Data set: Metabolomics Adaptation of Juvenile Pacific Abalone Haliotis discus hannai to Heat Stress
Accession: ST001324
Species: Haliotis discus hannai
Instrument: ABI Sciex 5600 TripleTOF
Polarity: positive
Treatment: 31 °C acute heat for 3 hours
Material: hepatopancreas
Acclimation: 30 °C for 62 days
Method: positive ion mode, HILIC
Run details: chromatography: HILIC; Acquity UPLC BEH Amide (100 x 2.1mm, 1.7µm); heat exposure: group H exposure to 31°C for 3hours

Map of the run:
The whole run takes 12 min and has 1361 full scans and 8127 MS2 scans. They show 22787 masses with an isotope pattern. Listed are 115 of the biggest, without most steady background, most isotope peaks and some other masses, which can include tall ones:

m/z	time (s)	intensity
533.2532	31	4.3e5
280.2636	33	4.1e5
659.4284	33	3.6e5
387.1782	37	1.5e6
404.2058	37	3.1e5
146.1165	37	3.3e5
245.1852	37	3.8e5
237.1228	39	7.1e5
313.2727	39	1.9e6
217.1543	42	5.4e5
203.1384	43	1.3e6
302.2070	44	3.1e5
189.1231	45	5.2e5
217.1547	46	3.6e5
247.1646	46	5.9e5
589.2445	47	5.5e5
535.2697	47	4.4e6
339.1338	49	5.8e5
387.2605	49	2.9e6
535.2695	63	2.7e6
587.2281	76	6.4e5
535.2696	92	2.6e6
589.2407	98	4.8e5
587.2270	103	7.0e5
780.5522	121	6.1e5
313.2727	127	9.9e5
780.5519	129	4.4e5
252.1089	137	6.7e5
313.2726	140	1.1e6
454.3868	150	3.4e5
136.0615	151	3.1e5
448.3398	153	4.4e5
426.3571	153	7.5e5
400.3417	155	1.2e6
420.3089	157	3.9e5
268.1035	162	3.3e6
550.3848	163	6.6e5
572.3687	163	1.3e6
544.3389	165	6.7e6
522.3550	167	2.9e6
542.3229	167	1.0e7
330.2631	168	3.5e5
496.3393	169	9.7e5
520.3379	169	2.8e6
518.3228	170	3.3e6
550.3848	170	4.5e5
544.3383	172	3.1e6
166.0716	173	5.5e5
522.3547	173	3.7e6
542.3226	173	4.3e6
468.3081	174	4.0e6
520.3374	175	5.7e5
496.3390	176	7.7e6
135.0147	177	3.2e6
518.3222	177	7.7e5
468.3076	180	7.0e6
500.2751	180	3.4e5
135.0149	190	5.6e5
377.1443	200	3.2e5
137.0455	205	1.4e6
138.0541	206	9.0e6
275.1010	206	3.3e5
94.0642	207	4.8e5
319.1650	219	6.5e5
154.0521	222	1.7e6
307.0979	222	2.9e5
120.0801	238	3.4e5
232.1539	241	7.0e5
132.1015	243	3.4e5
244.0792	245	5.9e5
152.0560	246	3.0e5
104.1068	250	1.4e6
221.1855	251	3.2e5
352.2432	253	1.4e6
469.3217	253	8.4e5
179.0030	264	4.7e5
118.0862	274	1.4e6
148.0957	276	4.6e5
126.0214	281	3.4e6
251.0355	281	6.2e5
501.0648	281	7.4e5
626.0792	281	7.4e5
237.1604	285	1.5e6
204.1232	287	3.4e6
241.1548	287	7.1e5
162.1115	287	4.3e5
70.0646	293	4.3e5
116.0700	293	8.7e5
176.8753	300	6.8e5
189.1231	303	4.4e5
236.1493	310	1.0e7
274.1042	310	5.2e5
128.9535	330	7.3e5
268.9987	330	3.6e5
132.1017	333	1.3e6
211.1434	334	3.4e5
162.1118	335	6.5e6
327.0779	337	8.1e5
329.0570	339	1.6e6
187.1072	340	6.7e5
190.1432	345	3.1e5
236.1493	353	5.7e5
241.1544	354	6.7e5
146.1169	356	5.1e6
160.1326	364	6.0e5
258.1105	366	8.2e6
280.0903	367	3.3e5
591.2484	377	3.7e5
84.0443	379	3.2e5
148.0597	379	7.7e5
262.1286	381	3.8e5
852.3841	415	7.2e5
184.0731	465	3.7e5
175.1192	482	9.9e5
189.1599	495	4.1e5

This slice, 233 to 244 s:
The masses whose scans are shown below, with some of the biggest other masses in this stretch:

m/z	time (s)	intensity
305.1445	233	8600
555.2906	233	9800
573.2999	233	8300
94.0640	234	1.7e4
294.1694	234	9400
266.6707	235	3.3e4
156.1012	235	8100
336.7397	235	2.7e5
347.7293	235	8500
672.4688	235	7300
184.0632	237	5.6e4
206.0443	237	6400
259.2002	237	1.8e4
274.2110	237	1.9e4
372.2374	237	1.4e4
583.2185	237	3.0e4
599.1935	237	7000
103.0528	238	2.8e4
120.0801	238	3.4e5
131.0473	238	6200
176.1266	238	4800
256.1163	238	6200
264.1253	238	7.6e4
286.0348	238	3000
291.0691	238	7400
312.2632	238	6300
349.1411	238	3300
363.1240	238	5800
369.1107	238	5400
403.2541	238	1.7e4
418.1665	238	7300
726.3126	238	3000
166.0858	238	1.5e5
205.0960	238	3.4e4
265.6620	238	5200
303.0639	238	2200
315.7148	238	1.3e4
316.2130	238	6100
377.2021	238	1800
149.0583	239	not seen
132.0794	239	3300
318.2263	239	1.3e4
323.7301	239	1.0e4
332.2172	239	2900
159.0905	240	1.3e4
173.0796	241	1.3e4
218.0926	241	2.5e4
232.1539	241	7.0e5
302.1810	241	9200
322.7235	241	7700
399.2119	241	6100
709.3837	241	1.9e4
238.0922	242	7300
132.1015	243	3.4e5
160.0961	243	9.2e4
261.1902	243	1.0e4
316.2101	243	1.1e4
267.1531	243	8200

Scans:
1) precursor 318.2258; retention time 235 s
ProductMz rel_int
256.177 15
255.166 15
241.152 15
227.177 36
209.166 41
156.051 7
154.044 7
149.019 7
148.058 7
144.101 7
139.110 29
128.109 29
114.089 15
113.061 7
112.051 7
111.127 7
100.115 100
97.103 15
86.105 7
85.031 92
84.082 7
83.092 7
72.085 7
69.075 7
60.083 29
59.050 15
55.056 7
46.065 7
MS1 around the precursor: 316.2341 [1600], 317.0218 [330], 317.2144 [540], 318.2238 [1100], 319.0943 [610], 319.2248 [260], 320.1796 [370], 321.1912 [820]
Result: Low-mass fragments fit 97.103 C7H13+, 84.082 C5H10N+, 59.050 C3H7O+, 55.056 C4H7+, 46.065 C2H8N+.

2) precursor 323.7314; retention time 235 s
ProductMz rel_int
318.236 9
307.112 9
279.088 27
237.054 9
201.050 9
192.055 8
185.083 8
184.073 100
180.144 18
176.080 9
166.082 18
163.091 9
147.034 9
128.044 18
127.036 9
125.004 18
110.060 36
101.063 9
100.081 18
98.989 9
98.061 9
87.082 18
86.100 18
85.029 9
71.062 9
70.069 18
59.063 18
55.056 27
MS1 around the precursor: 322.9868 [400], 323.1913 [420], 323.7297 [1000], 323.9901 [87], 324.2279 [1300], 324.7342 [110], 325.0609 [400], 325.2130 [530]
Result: Low-mass fragments fit 71.062 C3H7N2+, 55.056 C4H7+. The spectrum may be mixed.

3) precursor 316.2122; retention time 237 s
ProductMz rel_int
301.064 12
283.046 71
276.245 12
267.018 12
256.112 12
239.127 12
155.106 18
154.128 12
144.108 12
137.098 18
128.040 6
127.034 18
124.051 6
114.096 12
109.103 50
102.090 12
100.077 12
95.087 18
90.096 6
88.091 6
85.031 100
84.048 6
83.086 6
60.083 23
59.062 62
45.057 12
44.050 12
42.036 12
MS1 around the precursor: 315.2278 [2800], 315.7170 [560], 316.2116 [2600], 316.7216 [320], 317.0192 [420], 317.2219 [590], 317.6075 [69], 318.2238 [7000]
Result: The ion is C16H30NO5+. A better scan would help confirm this. Some main peaks are unassigned, so the spectrum may be mixed.

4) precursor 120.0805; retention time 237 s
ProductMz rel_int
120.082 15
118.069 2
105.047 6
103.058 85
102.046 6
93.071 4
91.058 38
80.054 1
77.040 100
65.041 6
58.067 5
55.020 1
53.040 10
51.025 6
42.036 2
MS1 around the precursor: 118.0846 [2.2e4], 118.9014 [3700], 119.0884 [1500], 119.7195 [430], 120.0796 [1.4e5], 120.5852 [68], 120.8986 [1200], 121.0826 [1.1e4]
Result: Best ion formula, uncertain: C8H10N+. Possibly formed in the source.

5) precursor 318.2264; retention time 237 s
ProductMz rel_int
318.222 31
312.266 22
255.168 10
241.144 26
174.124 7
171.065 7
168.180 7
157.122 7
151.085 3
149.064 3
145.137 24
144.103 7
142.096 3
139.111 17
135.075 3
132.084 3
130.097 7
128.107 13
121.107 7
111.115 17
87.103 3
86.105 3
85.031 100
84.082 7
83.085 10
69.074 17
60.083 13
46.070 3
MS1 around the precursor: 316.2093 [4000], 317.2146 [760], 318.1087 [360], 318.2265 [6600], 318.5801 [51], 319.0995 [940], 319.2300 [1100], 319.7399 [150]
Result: Low-mass fragments fit 84.082 C5H10N+, 83.085 C6H11+.

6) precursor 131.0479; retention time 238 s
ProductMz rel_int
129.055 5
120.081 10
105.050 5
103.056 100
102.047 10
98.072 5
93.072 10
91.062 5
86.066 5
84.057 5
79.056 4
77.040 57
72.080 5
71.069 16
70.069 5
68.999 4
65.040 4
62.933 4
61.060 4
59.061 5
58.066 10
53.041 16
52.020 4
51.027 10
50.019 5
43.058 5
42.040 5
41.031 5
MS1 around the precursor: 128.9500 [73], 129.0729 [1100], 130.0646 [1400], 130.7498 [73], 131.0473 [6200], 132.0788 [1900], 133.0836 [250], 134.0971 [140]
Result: Low-mass fragments fit 77.040 C6H5+.

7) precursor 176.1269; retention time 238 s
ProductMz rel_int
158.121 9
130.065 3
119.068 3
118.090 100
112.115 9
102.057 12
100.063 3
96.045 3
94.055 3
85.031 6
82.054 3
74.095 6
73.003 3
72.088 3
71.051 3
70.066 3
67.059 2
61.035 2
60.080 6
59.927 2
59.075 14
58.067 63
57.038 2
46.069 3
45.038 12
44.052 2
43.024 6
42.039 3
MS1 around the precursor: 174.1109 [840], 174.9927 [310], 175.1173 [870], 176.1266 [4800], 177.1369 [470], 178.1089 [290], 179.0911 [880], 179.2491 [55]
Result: Ion C8H18NO3+, likely [M+H]+ of C8H17NO3; structure open. Some main peaks are unassigned, so the spectrum may be mixed.

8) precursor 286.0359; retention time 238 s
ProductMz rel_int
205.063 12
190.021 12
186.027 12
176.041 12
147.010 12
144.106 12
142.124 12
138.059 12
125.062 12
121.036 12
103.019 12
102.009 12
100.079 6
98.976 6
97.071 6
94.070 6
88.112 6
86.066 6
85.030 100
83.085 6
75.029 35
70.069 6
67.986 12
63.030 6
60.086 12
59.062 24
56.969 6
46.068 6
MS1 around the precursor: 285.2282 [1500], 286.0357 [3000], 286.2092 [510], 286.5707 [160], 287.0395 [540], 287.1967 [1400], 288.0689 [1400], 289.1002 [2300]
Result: Low-mass fragments fit 85.030 C4H5O2+, 83.085 C6H11+, 59.062 C2H7N2+.

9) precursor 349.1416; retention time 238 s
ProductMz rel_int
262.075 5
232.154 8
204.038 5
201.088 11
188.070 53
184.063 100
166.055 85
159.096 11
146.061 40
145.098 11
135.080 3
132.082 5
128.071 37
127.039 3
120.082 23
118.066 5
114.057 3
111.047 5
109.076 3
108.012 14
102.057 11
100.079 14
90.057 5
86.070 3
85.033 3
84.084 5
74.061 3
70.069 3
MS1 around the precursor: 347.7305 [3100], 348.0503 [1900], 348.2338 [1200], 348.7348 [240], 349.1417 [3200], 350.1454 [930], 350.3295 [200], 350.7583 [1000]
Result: Low-mass fragments fit 132.082 C9H10N+, 120.082 C8H10N+, 102.057 C4H8NO2+. Tentative formulas, best first: C14H25N2O6S+, score 0.15.

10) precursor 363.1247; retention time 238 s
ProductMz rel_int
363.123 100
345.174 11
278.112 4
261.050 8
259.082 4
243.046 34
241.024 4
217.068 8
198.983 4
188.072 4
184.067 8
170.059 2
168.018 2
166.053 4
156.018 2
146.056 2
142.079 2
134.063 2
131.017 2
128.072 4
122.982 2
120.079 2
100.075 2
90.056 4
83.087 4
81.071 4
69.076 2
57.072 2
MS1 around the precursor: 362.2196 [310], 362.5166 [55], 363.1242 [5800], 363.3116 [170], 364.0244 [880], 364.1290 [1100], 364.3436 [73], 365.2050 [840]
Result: Mass differences fit C6H10O4 to 217.068. Low-mass fragments fit 90.056 C3H8NO2+, 83.087 C6H11+, 81.071 C6H9+.

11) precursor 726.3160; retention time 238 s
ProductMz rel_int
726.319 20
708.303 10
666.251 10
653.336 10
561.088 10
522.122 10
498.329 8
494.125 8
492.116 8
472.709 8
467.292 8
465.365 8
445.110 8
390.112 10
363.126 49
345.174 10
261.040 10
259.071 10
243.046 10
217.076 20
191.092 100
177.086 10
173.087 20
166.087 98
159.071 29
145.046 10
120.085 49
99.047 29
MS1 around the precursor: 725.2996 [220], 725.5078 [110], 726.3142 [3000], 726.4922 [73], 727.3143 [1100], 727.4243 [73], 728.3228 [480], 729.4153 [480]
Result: Tentative formulas, best first: C39H47F3N3O5S+, score 0.16.

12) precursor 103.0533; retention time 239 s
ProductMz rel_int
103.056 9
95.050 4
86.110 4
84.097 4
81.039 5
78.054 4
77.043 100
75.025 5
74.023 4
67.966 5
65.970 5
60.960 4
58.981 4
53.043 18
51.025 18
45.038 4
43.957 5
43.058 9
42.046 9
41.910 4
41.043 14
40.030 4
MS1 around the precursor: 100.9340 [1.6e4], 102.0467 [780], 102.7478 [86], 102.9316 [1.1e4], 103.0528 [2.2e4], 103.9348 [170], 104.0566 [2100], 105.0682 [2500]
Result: Best ion formula, uncertain: C8H7+. Possibly formed in the source. Some main peaks are unassigned, so the spectrum may be mixed.

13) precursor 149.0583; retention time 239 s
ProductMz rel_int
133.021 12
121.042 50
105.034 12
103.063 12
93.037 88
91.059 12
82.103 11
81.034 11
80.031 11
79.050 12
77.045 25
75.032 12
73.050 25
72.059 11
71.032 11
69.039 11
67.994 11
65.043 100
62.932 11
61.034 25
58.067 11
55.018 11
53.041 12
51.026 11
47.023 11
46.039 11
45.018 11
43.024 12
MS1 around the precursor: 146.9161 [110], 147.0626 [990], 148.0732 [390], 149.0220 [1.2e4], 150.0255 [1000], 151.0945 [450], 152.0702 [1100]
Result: Low-mass fragments fit 55.018 C3H3O+.

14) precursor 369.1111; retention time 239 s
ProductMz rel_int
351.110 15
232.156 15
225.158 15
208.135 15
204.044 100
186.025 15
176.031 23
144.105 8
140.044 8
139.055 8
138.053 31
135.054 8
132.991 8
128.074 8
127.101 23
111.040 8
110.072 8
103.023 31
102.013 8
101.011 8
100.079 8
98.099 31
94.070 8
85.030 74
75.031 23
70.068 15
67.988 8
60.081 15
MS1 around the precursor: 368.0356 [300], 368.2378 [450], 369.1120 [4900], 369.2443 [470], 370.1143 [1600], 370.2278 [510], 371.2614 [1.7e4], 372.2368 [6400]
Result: Low-mass fragments fit 144.105 C7H14NO2+, 98.099 C6H12N+, 85.030 C4H5O2+, 60.081 C3H10N+.

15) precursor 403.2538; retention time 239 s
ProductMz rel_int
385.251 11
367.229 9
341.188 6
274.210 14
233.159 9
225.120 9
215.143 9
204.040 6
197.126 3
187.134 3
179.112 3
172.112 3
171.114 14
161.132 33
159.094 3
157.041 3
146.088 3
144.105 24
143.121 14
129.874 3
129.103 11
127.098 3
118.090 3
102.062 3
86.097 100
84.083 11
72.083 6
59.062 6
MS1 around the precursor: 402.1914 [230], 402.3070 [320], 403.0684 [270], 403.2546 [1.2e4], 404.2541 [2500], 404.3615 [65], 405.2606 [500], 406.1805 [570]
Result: Best ion formula, uncertain: C18H35N4O6+. This spectrum alone may not be enough to confirm it. Estimated probability 0.70.
Fragment ions: 385.251: C18H33N4O5+ | 341.188: C15H25N4O5+ | 225.120: C6H17N4O5+ | 215.143: C10H19N2O3+ | 171.114: C8H15N2O2+ | 144.105: C7H14NO2+ | 129.103: C6H13N2O+ | 86.097: C5H12N+ | 84.083: C5H10N+ | 72.083: C4H10N+ | 59.062: C2H7N2+

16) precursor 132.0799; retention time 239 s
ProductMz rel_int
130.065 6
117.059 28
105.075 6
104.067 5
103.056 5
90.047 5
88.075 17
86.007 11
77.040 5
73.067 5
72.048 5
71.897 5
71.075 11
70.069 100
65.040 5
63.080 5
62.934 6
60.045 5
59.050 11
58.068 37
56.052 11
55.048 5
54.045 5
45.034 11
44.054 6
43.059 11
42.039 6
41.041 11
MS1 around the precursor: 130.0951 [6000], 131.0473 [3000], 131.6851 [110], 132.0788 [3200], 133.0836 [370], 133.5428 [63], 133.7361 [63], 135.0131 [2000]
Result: Best ion formula, uncertain: C9H10N+. Some main peaks are unassigned, so the spectrum may be mixed.

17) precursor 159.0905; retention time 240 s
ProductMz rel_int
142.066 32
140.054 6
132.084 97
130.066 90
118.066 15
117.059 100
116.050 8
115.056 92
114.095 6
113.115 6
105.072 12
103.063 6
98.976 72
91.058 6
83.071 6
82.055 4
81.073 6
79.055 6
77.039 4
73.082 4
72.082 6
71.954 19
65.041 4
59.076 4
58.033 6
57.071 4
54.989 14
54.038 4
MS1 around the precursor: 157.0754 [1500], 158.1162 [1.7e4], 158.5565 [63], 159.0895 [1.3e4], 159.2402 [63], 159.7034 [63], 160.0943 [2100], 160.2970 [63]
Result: Best ion formula, uncertain: C10H11N2+. This spectrum alone may not be enough to confirm it. Estimated probability 0.74.
Ranked candidates for C10H10N2 [M+H]+: Nicotyrine, Cn1cccc1-c1cccnc1 7% | 1,5-Naphthalenediamine, Nc1cccc2c(N)cccc12 4% | 2-methyl-8-quinolinamine, Cc1ccc2cccc(N)c2n1 3% | something else 86%
Fragment ions: 142.066: C10H8N+ | 130.066: C9H8N+ | 118.066: C8H8N+ | 116.050: C8H6N+ | 115.056: C9H7+ | 105.072: C8H9+ | 79.055: C6H7+ | 77.039: C6H5+

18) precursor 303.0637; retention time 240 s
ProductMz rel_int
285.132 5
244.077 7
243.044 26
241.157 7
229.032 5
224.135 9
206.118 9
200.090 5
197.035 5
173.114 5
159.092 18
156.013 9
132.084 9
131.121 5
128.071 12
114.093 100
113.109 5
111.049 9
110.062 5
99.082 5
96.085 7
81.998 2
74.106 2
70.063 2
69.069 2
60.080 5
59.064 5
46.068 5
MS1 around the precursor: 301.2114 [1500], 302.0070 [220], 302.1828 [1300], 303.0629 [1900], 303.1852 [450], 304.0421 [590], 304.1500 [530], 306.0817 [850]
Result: Mass differences fit C2H4O2 to 243.044. Tentative formulas, best first: C11H15N2O6S+, score 0.23.

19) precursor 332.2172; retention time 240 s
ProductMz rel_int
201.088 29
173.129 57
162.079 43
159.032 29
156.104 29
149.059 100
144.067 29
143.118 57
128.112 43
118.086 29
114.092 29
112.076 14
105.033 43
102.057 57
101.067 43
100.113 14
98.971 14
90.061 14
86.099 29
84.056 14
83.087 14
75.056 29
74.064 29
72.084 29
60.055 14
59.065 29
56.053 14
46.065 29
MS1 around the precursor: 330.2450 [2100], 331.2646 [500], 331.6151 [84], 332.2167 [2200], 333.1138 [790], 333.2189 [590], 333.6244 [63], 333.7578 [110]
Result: Best ion formula, uncertain: C15H30N3O5+. This spectrum alone may not be enough to confirm it. Estimated probability 0.77.
Ranked candidates for C15H29N3O5 [M+H]+: Thr-Leu-Val, CC(C)CC(NC(=O)C(N)C(C)O)C(=O)NC(C(=O)O)C(C)C 5% | Thr-Ile-Val, CCC(C)C(NC(=O)C(N)C(C)O)C(=O)NC(C(=O)O)C(C)C 5% | something else 90%
Fragment ions: 201.088: C8H13N2O4+ | 173.129: C8H17N2O2+ | 162.079: C6H12NO4+ | 156.104: C8H14NO2+ | 144.067: C6H10NO3+ | 143.118: C7H15N2O+ | 118.086: C5H12NO2+ | 114.092: C6H12NO+ | 112.076: C6H10NO+ | 102.057: C4H8NO2+ | 100.113: C6H14N+ | 86.099: C5H12N+ | 84.056: C3H6N3+ | 83.087: C6H11+ | 75.056: C2H7N2O+ | 46.065: C2H8N+

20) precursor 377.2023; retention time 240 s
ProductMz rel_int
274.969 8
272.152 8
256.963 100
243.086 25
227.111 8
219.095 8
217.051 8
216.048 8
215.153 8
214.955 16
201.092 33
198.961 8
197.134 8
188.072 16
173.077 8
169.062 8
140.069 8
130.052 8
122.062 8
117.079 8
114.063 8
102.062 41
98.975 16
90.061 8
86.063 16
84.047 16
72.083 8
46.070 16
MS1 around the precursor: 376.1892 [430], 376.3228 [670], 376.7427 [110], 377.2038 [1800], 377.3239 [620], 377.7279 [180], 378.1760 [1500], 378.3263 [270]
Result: Low-mass fragments fit 72.083 C4H10N+.

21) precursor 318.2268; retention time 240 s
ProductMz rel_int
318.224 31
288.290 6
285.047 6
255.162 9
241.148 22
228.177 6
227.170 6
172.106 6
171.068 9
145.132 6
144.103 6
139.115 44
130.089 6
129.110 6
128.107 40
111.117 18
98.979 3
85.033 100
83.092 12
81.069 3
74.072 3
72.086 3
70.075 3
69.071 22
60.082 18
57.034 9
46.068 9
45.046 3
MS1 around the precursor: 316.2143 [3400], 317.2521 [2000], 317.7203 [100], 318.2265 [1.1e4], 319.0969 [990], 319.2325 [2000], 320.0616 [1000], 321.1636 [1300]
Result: Low-mass fragments fit 130.089 C6H12NO2+, 111.117 C8H15+, 69.071 C5H9+, 60.082 C3H10N+, 57.034 C3H5O+.

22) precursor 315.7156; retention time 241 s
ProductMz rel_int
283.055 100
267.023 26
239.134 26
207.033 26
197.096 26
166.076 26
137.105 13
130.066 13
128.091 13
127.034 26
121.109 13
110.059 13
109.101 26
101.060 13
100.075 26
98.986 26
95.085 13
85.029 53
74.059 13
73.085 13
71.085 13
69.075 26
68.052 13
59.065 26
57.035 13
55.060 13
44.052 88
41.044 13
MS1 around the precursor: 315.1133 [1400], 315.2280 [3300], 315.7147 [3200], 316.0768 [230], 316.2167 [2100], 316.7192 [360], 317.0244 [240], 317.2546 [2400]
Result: Low-mass fragments fit 71.085 C5H11+, 57.035 C3H5O+. The spectrum may be mixed.

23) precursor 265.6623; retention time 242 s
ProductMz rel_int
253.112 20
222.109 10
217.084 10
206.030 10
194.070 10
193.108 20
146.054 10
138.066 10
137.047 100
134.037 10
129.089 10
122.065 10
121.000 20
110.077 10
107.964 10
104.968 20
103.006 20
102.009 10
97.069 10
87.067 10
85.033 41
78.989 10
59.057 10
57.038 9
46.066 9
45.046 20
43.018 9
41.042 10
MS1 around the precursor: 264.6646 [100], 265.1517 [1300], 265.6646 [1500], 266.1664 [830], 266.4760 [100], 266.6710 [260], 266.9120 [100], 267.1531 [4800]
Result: Low-mass fragments fit 46.066 C2H8N+, 43.018 C2H3O+.

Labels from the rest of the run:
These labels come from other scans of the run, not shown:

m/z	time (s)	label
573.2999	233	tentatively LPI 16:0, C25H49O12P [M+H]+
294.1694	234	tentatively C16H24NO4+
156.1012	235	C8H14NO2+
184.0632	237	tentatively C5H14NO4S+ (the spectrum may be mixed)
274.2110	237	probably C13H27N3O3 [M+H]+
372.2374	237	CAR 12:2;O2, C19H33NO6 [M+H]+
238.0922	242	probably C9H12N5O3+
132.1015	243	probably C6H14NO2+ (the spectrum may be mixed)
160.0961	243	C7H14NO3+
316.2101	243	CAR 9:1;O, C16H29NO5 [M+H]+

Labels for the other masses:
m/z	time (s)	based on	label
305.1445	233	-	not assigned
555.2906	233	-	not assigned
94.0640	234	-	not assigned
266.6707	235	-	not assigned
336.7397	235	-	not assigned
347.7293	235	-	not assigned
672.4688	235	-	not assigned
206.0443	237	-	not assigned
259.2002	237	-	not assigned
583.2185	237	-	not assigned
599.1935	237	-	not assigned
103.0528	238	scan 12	tentatively C8H7+ (the spectrum may be mixed)
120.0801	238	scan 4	tentatively C8H10N+
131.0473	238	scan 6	not assigned
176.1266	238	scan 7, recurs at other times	probably C8H17NO3 [M+H]+ (the spectrum may be mixed) (perhaps background, or a peak's tail)
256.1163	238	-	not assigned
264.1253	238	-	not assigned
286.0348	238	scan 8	not assigned
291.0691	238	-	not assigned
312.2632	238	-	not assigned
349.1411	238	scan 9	not assigned
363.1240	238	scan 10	not assigned
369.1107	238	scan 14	not assigned
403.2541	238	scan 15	tentatively C18H35N4O6+
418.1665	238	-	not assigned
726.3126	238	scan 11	not assigned
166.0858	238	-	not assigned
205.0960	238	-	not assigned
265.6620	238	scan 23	not assigned
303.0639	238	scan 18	not assigned
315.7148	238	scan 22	not assigned
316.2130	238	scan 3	probably C16H30NO5+ (the spectrum may be mixed)
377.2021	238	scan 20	not assigned
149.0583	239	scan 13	not assigned
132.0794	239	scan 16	tentatively C9H10N+ (the spectrum may be mixed)
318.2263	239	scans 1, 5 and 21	not assigned
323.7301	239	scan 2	not assigned
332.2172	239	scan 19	tentatively C15H30N3O5+
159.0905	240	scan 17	tentatively C10H11N2+
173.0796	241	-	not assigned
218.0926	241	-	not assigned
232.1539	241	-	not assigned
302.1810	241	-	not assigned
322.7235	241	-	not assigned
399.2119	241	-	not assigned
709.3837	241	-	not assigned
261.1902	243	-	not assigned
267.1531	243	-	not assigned